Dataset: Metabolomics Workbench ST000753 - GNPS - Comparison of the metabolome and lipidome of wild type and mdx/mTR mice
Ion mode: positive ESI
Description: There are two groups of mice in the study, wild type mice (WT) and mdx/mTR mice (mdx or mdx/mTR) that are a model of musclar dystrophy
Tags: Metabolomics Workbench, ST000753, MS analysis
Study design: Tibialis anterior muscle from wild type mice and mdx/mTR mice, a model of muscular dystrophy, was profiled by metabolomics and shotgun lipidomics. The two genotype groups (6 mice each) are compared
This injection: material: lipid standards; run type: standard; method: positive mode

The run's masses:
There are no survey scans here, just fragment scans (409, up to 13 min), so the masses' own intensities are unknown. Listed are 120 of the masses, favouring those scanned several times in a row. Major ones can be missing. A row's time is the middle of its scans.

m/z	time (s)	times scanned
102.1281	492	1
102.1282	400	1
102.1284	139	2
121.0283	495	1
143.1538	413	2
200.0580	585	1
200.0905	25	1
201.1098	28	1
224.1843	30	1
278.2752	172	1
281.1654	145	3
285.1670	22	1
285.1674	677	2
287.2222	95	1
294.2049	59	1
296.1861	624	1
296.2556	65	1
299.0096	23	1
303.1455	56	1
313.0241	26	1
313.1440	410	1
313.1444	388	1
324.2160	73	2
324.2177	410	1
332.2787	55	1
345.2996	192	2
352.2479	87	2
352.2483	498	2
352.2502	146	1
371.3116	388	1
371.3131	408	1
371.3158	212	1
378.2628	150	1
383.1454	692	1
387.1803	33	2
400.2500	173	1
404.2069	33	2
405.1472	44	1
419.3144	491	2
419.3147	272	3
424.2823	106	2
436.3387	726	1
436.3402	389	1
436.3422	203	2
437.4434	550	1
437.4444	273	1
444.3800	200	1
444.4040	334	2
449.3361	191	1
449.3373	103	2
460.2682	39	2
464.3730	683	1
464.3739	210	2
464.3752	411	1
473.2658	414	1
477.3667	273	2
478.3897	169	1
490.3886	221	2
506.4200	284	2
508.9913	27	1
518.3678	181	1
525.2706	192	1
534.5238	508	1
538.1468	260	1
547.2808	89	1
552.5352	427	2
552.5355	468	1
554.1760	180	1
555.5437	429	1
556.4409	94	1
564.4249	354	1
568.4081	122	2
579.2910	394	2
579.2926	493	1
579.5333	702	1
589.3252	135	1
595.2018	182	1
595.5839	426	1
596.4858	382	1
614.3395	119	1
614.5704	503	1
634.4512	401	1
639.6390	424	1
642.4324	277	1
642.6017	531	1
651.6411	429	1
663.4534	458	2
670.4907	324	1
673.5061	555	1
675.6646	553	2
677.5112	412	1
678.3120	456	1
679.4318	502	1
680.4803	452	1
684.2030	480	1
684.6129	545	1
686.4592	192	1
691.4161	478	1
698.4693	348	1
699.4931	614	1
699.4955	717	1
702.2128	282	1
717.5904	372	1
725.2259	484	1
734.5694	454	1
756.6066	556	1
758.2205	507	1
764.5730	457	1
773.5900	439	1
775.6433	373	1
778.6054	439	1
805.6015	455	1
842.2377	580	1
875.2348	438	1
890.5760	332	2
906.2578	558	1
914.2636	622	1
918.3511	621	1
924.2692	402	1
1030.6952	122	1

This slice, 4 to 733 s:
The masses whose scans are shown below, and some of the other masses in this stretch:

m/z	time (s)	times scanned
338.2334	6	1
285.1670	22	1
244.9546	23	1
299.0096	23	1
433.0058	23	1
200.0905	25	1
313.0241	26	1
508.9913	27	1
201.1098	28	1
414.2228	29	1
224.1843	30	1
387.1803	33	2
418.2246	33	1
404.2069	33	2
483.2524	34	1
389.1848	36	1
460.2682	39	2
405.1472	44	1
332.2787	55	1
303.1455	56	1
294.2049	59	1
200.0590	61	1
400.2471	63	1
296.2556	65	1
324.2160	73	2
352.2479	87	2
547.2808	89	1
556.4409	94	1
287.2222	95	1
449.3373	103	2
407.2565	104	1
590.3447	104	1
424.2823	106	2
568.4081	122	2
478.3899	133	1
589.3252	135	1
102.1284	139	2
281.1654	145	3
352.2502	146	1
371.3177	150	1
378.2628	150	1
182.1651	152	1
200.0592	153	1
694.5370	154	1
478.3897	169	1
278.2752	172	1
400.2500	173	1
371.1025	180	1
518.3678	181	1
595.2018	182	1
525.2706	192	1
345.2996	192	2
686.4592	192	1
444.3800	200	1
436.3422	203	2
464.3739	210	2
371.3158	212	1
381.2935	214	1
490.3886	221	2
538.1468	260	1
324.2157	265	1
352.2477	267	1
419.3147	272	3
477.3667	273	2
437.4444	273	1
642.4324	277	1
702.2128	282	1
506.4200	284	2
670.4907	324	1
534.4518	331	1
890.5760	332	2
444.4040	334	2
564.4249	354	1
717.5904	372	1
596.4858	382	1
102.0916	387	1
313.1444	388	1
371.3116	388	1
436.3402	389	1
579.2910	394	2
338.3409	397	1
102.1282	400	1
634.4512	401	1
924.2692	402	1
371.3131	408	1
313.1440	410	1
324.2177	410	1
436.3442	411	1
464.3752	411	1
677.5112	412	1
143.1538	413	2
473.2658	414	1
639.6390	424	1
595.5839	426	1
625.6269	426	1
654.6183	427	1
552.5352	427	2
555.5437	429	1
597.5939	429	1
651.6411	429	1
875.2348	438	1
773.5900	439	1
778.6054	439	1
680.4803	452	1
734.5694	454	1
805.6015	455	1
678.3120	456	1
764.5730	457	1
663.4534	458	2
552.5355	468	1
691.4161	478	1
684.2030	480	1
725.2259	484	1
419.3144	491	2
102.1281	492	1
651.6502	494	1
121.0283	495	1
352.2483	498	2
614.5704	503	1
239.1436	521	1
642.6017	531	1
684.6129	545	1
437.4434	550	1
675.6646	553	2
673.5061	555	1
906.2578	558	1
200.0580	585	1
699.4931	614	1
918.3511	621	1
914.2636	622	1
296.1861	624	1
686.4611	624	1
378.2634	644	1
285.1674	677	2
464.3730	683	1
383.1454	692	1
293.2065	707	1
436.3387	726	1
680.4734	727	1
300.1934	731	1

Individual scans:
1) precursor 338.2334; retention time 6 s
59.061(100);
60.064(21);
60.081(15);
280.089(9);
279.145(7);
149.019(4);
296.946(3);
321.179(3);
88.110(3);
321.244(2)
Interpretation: Small ions: 60.081 C3H10N+, 59.061 C2H7N2+. Candidate ion formulas, none certain: C20H28N5+ 0.16.

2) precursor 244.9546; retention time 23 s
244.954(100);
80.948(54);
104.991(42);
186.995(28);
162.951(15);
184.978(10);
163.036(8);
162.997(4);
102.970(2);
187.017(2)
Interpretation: Likely salt cluster ion: C4H6O4ClNa4+.

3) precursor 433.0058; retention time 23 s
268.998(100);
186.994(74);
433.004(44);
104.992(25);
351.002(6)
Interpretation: Likely salt cluster ion: C10H15O10Na6+.

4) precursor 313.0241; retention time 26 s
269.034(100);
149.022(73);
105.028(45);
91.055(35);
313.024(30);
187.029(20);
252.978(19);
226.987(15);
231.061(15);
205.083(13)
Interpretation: Mass differences fit CO2 to 269.034. Small ions: 91.055 C7H7+.

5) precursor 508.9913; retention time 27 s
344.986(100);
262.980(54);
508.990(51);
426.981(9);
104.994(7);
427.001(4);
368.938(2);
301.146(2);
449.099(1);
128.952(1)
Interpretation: Reads as inorganic or metal-containing ion.

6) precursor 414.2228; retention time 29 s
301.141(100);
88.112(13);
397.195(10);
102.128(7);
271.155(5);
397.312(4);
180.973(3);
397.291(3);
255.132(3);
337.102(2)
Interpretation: Candidate ion formulas, none certain: C19H32N3O7+ 0.69. If C19H32N3O7+: assigned product ions: 397.195 C19H29N2O7+, 271.155 C14H23O5+, 102.128 C6H16N+, 88.112 C5H14N+.

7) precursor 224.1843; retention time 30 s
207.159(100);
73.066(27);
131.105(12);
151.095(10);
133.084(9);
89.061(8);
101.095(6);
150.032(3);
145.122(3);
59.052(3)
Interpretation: [M+NH4]+ of C10H22O4, probably Triethylene glycol monobutyl ether, CCCCOCCOCCOCCO. Class: Organooxygen compounds.
Ranked candidates for C10H22O4 [M+NH4]+: 0.88 Triethylene glycol monobutyl ether, CCCCOCCOCCOCCO | 0.12 something else
Peak assignments: 73.066 = C4H9O+ | 89.061 = C4H9O2+ | 101.095 = C6H13O+ | 131.105 = C7H15O2+ | 151.095 = C6H15O4+ (C4H11N lost) | 207.159 = C10H23O4+ (NH3 lost)

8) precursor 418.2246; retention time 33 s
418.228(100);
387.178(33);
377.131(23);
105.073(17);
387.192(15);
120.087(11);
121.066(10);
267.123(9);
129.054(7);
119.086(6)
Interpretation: Small ions: 119.086 C9H11+.

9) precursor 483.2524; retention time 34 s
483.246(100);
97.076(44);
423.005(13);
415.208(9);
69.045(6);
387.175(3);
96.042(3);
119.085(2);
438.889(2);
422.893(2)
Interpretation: Small ions: 97.076 C5H9N2+, 69.045 C3H5N2+.

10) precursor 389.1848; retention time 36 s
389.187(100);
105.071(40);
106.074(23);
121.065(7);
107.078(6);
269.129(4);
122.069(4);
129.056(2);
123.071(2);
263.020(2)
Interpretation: Candidate ion formulas, none certain: C24H25N2O3+ 0.69; C16H29N4O5S+ 0.13. If right, neutral C24H24N2O3, [M+H]+. If C24H25N2O3+: peaks explained: 269.129 C16H17N2O2+, 129.056 C6H9O3+, 121.065 C8H9O+, 105.071 C8H9+.

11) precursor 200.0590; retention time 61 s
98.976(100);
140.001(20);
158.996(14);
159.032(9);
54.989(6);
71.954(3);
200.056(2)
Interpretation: Likely calcium adduct ion: CaC7H14NO3+.

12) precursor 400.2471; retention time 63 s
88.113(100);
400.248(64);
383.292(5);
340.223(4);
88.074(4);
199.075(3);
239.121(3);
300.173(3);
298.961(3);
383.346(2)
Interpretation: Best ion formula, uncertain: C22H35NNaO4+. Another ion of the same compound would help confirm this.
Peak assignments: 88.074 = C4H10NO+ | 88.113 = C5H14N+ | 340.223 = C20H31NNaO2+ (C2H4O2 lost) | 400.248 = C22H35NNaO4+ (precursor)

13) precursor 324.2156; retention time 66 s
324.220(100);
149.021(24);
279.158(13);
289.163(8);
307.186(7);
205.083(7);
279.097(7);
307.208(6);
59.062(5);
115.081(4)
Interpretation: Mass differences fit C2H7N to 279.158.

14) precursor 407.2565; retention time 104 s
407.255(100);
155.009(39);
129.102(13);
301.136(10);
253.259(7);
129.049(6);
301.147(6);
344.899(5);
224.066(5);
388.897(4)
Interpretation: Unknown.

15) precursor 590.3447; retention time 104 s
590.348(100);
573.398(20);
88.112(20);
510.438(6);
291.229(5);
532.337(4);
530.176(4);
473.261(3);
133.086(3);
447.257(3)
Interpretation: Small ions: 88.112 C5H14N+.

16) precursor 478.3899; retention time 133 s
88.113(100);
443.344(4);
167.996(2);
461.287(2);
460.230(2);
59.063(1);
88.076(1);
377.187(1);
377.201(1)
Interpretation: Small ions: 88.113 C5H14N+. Candidate ion formulas, none certain: C29H52NO4+ 0.58. If right, neutral C29H51NO4, [M+H]+.

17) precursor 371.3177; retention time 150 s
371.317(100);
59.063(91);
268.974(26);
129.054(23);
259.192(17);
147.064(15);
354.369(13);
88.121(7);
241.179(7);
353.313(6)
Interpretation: Best ion formula, uncertain: C22H43O4+. This scan alone may not settle the call.

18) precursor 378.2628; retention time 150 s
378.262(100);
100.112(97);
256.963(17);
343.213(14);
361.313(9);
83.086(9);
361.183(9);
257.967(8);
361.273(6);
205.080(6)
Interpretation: C22H36NO4+; most likely C22H35NO4 as [M+H]+. No structure assigned. Class: Benzene and substituted derivatives.
Ranked candidates for C22H35NO4 [M+H]+: 0.16 CCCCCCCCOC(=O)c1ccccc1C(=O)OCCN(CC)CC | 0.84 something else
Peak assignments: 83.086 = C6H11+ | 100.112 = C6H14N+ | 378.262 = C22H36NO4+ (precursor)

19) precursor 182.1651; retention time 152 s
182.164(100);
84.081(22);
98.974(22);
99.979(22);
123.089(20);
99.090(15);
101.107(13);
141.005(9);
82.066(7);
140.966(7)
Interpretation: Best ion formula, uncertain: C10H20N3+. The call may need more than this one scan.

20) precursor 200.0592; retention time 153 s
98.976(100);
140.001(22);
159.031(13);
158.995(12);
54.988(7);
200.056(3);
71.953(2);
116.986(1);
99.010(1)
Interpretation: Likely calcium adduct ion: CaC7H14NO3+.

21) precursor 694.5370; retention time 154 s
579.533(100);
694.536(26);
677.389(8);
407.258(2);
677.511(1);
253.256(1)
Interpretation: Candidate ion formulas, none certain: C44H72NO5+ 0.12.

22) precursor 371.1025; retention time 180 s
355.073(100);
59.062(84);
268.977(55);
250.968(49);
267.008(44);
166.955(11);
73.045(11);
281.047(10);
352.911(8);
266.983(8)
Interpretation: Reads as siloxane background ion.

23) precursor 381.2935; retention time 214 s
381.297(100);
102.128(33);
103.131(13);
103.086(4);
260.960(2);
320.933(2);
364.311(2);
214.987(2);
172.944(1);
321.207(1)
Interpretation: Small ions: 103.086 C4H11N2O+, 102.128 C6H16N+.

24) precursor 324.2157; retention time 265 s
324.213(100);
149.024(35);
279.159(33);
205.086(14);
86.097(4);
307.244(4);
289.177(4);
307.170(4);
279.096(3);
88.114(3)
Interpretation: Best ion formula, uncertain: C18H30NO4+. The call may need more than this one scan.
Ranked candidates for C18H26O4 [M+NH4]+: 0.17 Dipentyl phthalate, CCCCCOC(=O)c1ccccc1C(=O)OCCCCC | 0.83 something else
Peak assignments: 149.024 = C8H5O3+ | 279.159 = C16H23O4+ (C2H7N lost) | 324.213 = C18H30NO4+ (precursor)

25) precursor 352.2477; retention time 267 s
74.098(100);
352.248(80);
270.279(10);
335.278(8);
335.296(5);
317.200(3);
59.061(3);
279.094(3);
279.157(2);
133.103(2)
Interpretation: Composition C20H34NO4+; not identified further. This scan alone may not settle the call.
Peak assignments: 74.098 = C4H12N+ | 352.248 = C20H34NO4+ (precursor)

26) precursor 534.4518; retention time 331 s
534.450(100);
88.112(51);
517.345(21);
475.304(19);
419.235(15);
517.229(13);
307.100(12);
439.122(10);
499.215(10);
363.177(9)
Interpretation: Small ions: 88.112 C5H14N+.

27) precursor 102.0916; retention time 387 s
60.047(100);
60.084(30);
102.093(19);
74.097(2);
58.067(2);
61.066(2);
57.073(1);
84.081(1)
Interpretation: Best ion formula, uncertain: C5H12NO+.

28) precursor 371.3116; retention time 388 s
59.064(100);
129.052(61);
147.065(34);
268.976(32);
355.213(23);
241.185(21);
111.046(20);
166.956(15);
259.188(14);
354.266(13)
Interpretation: No confident match or formula.

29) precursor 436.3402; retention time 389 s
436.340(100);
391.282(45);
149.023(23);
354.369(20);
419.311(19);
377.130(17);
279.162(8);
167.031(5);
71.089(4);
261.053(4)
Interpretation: C26H46NO4+; most likely C26H42O4 as [M+NH4]+. No structure assigned.

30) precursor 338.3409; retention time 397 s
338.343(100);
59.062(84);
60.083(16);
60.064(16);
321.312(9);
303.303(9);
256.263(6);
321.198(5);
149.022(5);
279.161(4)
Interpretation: Best ion formula, uncertain: C22H44NO+. The call may need more than this one scan.

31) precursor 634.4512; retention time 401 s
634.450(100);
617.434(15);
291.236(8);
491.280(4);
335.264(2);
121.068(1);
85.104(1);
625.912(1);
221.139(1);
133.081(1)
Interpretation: Best ion formula, uncertain: C33H64NO10+. The call may need more than this one scan.

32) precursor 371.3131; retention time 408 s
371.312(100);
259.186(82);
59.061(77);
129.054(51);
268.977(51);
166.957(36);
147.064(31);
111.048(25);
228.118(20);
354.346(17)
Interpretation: Best ion formula, uncertain: C22H43O4+. This scan alone may not settle the call.

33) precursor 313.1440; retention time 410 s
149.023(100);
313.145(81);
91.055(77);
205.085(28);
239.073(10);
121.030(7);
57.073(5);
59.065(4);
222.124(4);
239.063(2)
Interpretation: Likely Benzyl butyl phthalate, CCCCOC(=O)c1ccccc1C(=O)OCc1ccccc1 or a close isomer (C19H20O4, [M+H]+). Class: Benzene and substituted derivatives.
Ranked candidates for C19H20O4 [M+H]+: 0.45 Benzyl butyl phthalate, CCCCOC(=O)c1ccccc1C(=O)OCc1ccccc1 | 0.55 something else
Peak assignments: 91.055 = C7H7+ | 121.030 = C7H5O2+ | 149.023 = C8H5O3+ | 205.085 = C12H13O3+ | 313.145 = C19H21O4+ (precursor)

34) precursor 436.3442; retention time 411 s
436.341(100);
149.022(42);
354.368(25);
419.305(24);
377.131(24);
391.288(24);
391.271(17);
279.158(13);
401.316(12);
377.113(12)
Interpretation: Composition C26H46NO4+; not identified further. This scan alone may not settle the call.

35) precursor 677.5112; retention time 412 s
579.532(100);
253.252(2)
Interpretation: C37H74O8P+; most likely C37H73O8P as [M+H]+. No structure assigned. Class: Glycerophospholipids.
Peak assignments: 579.532 = C37H71O4+ (H3PO4 lost)

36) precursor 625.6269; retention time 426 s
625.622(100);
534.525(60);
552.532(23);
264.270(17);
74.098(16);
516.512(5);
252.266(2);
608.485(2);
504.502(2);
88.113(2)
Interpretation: Candidate ion formulas, none certain: C39H81N2O3+ 0.09.

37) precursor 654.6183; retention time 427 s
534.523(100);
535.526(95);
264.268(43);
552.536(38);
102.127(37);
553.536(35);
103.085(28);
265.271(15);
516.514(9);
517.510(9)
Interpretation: Candidate ion formulas, none certain: C44H80NO2+ 0.79. If C44H80NO2+: assigned product ions: 553.536 C39H69O+, 535.526 C39H67+, 534.523 C35H68NO2+, 516.514 C35H66NO+, 264.268 C18H34N+.

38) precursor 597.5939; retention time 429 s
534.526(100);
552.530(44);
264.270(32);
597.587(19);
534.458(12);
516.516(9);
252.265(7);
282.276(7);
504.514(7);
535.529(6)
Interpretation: Likely the lipid Cer 37:1;O2 (C37H73NO3, [M+NH4]+).
Peak assignments: 264.270 = C18H34N+ | 504.514 = C34H66NO+ | 516.516 = C35H66NO+ | 534.526 = C35H68NO2+ | 552.530 = C35H70NO3+ (C2H7N lost) | 597.587 = C37H77N2O3+ (precursor)

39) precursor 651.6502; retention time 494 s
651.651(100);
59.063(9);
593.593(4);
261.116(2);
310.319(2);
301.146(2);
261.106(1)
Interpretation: Reads as inorganic or metal-containing ion. This scan alone may not settle the call.

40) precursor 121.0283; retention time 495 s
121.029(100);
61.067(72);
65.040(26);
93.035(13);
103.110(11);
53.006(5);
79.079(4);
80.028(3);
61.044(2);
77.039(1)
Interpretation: Composition C7H5O2+; not identified further.

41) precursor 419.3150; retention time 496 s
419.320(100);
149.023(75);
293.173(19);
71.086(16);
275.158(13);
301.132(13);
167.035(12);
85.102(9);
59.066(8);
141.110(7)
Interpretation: Small ions: 85.102 C6H13+, 71.086 C5H11+. Candidate ion formulas, none certain: C26H43O4+ 0.48. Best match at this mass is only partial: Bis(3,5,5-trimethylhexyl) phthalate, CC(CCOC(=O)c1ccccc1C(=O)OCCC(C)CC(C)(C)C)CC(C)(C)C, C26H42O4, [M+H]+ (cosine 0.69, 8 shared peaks).

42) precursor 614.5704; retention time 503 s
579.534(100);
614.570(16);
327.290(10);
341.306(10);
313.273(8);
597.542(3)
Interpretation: Best ion formula, uncertain: C37H76NO5+.
Peak assignments: 313.273 = C19H37O3+ | 327.290 = C20H39O3+ | 341.306 = C21H41O3+ | 579.534 = C37H71O4+ (H2O + NH3 lost) | 614.570 = C37H76NO5+ (precursor)

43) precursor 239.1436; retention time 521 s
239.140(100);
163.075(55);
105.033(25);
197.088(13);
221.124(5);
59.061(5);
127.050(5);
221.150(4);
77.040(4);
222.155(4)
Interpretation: Small ions: 77.040 C6H5+, 59.061 C2H7N2+.

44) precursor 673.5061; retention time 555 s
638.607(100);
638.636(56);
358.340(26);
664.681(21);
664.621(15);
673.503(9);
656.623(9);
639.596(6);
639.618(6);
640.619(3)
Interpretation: Reads as inorganic or metal-containing ion.

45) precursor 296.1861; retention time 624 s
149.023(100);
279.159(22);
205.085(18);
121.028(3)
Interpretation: Likely Dibutyl phthalate, CCCCOC(=O)c1ccccc1C(=O)OCCCC or a close isomer (C16H22O4, [M+NH4]+).
Ranked candidates for C16H22O4 [M+NH4]+: 0.45 Dibutyl phthalate, CCCCOC(=O)c1ccccc1C(=O)OCCCC | 0.03 Diisobutyl phthalate, CC(C)COC(=O)c1ccccc1C(=O)OCC(C)C | 0.52 something else
Peak assignments: 149.023 = C8H5O3+ | 279.159 = C16H23O4+ (NH3 lost)

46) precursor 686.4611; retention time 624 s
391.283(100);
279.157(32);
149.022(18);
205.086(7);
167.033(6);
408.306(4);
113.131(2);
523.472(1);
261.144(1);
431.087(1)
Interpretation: Candidate ion formulas, none certain: C40H64NO8+ 0.18.

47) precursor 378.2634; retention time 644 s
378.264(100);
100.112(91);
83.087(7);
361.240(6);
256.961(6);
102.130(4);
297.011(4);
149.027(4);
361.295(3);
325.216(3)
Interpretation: Small ions: 100.112 C6H14N+. Candidate ion formulas, none certain: C22H36NO4+ 0.48.

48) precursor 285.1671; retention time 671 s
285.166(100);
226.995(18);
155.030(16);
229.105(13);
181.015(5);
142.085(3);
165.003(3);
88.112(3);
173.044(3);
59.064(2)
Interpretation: Mass differences fit C4H8 to 229.105. Small ions: 88.112 C5H14N+.

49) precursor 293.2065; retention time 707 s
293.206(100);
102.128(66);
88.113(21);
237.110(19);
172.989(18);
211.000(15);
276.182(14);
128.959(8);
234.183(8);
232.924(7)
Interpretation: Small ions: 102.128 C6H16N+, 88.113 C5H14N+. Candidate ion formulas, none certain: C13H29N2O5+ 0.47; C17H29N2S+ 0.09.

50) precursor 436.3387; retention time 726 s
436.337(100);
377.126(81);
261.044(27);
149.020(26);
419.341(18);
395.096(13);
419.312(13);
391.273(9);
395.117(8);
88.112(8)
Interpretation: Mass differences fit NH3 to 419.312. Small ions: 88.112 C5H14N+.

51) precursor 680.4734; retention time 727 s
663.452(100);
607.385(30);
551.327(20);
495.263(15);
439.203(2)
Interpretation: Likely Tris(2,4-di-tert-butylphenyl)phosphate, CC(C)(C)c1ccc(OP(=O)(Oc2ccc(C(C)(C)C)cc2C(C)(C)C)Oc2ccc(C(C)(C)C)cc2C(C)(C)C)c(C(C)(C)C)c1 or a close isomer (C42H63O4P, [M+NH4]+). Class: Organic phosphoric acids and derivatives.
Ranked candidates for C42H63O4P [M+NH4]+: 0.36 Tris(2,4-di-tert-butylphenyl)phosphate, CC(C)(C)c1ccc(OP(=O)(Oc2ccc(C(C)(C)C)cc2C(C)(C)C)Oc2ccc(C(C)(C)C)cc2C(C)(C)C)c(C(C)(C)C)c1 | 0.04 tris(3,5-ditert-butylphenyl) phosphate, CC(C)(C)c1cc(OP(=O)(Oc2cc(C(C)(C)C)cc(C(C)(C)C)c2)Oc2cc(C(C)(C)C)cc(C(C)(C)C)c2)cc(C(C)(C)C)c1 | 0.60 something else
Peak assignments: 495.263 = C30H40O4P+ | 551.327 = C34H48O4P+ | 607.385 = C38H56O4P+ (C4H11N lost) | 663.452 = C42H64O4P+ (NH3 lost)

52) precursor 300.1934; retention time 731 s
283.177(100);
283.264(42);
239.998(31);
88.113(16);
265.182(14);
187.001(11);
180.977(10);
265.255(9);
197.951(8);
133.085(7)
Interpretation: Small ions: 88.113 C5H14N+.

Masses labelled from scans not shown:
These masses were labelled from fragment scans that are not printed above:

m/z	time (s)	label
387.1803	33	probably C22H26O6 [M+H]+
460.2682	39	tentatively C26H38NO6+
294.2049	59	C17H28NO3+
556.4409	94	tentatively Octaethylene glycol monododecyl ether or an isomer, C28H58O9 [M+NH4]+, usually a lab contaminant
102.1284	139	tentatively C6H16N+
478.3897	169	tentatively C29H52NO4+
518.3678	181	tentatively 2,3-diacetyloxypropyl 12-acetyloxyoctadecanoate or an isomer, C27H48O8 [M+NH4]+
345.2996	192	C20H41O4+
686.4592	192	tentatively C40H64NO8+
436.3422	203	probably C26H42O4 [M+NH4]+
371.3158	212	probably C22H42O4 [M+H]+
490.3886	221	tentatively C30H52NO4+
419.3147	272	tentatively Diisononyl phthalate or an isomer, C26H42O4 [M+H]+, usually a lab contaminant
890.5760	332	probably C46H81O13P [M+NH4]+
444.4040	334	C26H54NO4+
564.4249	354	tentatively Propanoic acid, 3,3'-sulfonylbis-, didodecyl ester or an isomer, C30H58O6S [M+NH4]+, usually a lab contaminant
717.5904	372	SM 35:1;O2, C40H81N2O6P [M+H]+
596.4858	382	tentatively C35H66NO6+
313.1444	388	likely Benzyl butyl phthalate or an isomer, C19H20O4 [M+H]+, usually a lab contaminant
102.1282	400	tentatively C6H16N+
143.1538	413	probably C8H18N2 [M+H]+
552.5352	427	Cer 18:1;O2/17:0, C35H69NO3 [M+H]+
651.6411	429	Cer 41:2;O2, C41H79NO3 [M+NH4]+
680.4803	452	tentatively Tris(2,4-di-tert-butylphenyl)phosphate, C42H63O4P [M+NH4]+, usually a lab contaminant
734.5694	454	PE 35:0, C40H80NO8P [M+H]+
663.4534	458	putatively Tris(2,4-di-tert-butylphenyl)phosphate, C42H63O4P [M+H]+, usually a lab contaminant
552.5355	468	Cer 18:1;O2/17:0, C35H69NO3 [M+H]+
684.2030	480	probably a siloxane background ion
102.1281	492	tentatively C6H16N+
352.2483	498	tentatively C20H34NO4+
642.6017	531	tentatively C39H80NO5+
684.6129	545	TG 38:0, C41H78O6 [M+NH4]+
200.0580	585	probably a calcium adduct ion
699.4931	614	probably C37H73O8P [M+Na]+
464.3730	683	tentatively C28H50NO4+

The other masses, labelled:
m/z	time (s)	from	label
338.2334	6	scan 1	no label
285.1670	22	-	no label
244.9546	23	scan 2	probably a salt cluster ion
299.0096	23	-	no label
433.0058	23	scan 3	probably a salt cluster ion
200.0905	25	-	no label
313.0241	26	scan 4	no label
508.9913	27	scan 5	probably an inorganic or metal-containing ion
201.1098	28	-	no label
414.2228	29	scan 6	no label
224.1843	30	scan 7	likely Triethylene glycol monobutyl ether, C10H22O4 [M+NH4]+, usually a lab contaminant
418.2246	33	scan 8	no label
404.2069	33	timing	probably [M+NH4]+ of the molecule that gives 387.1803 (C22H26O6)
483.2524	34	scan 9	no label
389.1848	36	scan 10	no label
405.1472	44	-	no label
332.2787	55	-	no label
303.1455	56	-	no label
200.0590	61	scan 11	probably a calcium adduct ion
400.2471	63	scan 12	tentatively C22H35NNaO4+
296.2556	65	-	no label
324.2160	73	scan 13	no label
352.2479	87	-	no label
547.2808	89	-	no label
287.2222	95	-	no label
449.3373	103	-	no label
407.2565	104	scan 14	no label
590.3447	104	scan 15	no label
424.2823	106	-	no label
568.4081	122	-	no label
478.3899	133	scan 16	no label
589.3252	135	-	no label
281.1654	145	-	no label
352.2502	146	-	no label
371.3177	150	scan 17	tentatively C22H43O4+
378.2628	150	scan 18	probably C22H35NO4 [M+H]+
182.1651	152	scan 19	tentatively C10H20N3+
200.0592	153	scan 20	probably a calcium adduct ion
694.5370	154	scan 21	no label
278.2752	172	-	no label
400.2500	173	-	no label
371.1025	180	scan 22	probably a siloxane background ion
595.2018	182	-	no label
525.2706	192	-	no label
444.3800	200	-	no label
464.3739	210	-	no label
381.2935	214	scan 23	no label
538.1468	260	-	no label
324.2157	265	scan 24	tentatively C18H30NO4+
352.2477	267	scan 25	probably C20H34NO4+
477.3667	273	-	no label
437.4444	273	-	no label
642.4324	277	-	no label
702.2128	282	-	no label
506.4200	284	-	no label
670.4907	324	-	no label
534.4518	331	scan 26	no label
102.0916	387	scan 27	tentatively C5H12NO+
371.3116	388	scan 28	no label
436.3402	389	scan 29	probably C26H42O4 [M+NH4]+
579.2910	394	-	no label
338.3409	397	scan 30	tentatively C22H44NO+
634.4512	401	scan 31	tentatively C33H64NO10+
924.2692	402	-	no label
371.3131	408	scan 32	tentatively C22H43O4+
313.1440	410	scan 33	likely Benzyl butyl phthalate or an isomer, C19H20O4 [M+H]+, usually a lab contaminant
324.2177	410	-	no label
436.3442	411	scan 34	probably C26H46NO4+
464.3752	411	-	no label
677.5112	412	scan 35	probably C37H73O8P [M+H]+
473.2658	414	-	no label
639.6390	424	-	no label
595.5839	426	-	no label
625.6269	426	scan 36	no label
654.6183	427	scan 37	no label
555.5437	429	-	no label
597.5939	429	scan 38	likely Cer 37:1;O2, C37H73NO3 [M+NH4]+
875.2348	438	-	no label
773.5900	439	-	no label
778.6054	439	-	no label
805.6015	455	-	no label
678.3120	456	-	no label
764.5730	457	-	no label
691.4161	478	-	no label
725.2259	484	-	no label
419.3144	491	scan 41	no label
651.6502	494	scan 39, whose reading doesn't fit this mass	no label
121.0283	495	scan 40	probably C7H5O2+
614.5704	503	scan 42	tentatively C37H76NO5+
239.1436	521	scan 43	no label
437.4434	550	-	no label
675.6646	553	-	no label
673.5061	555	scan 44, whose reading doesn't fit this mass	no label
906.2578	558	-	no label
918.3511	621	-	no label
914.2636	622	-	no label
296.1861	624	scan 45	likely Dibutyl phthalate or an isomer, C16H22O4 [M+NH4]+, usually a lab contaminant
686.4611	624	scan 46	no label
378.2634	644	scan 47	no label
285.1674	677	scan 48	no label
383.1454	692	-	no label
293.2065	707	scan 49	no label
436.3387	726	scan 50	no label
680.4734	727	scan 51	likely Tris(2,4-di-tert-butylphenyl)phosphate or an isomer, C42H63O4P [M+NH4]+, usually a lab contaminant
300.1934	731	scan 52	no label

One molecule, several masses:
- At 33 s, 2 masses probably come from one molecule, C22H26O6: 387.1803 [M+H]+ and 404.2069 [M+NH4]+.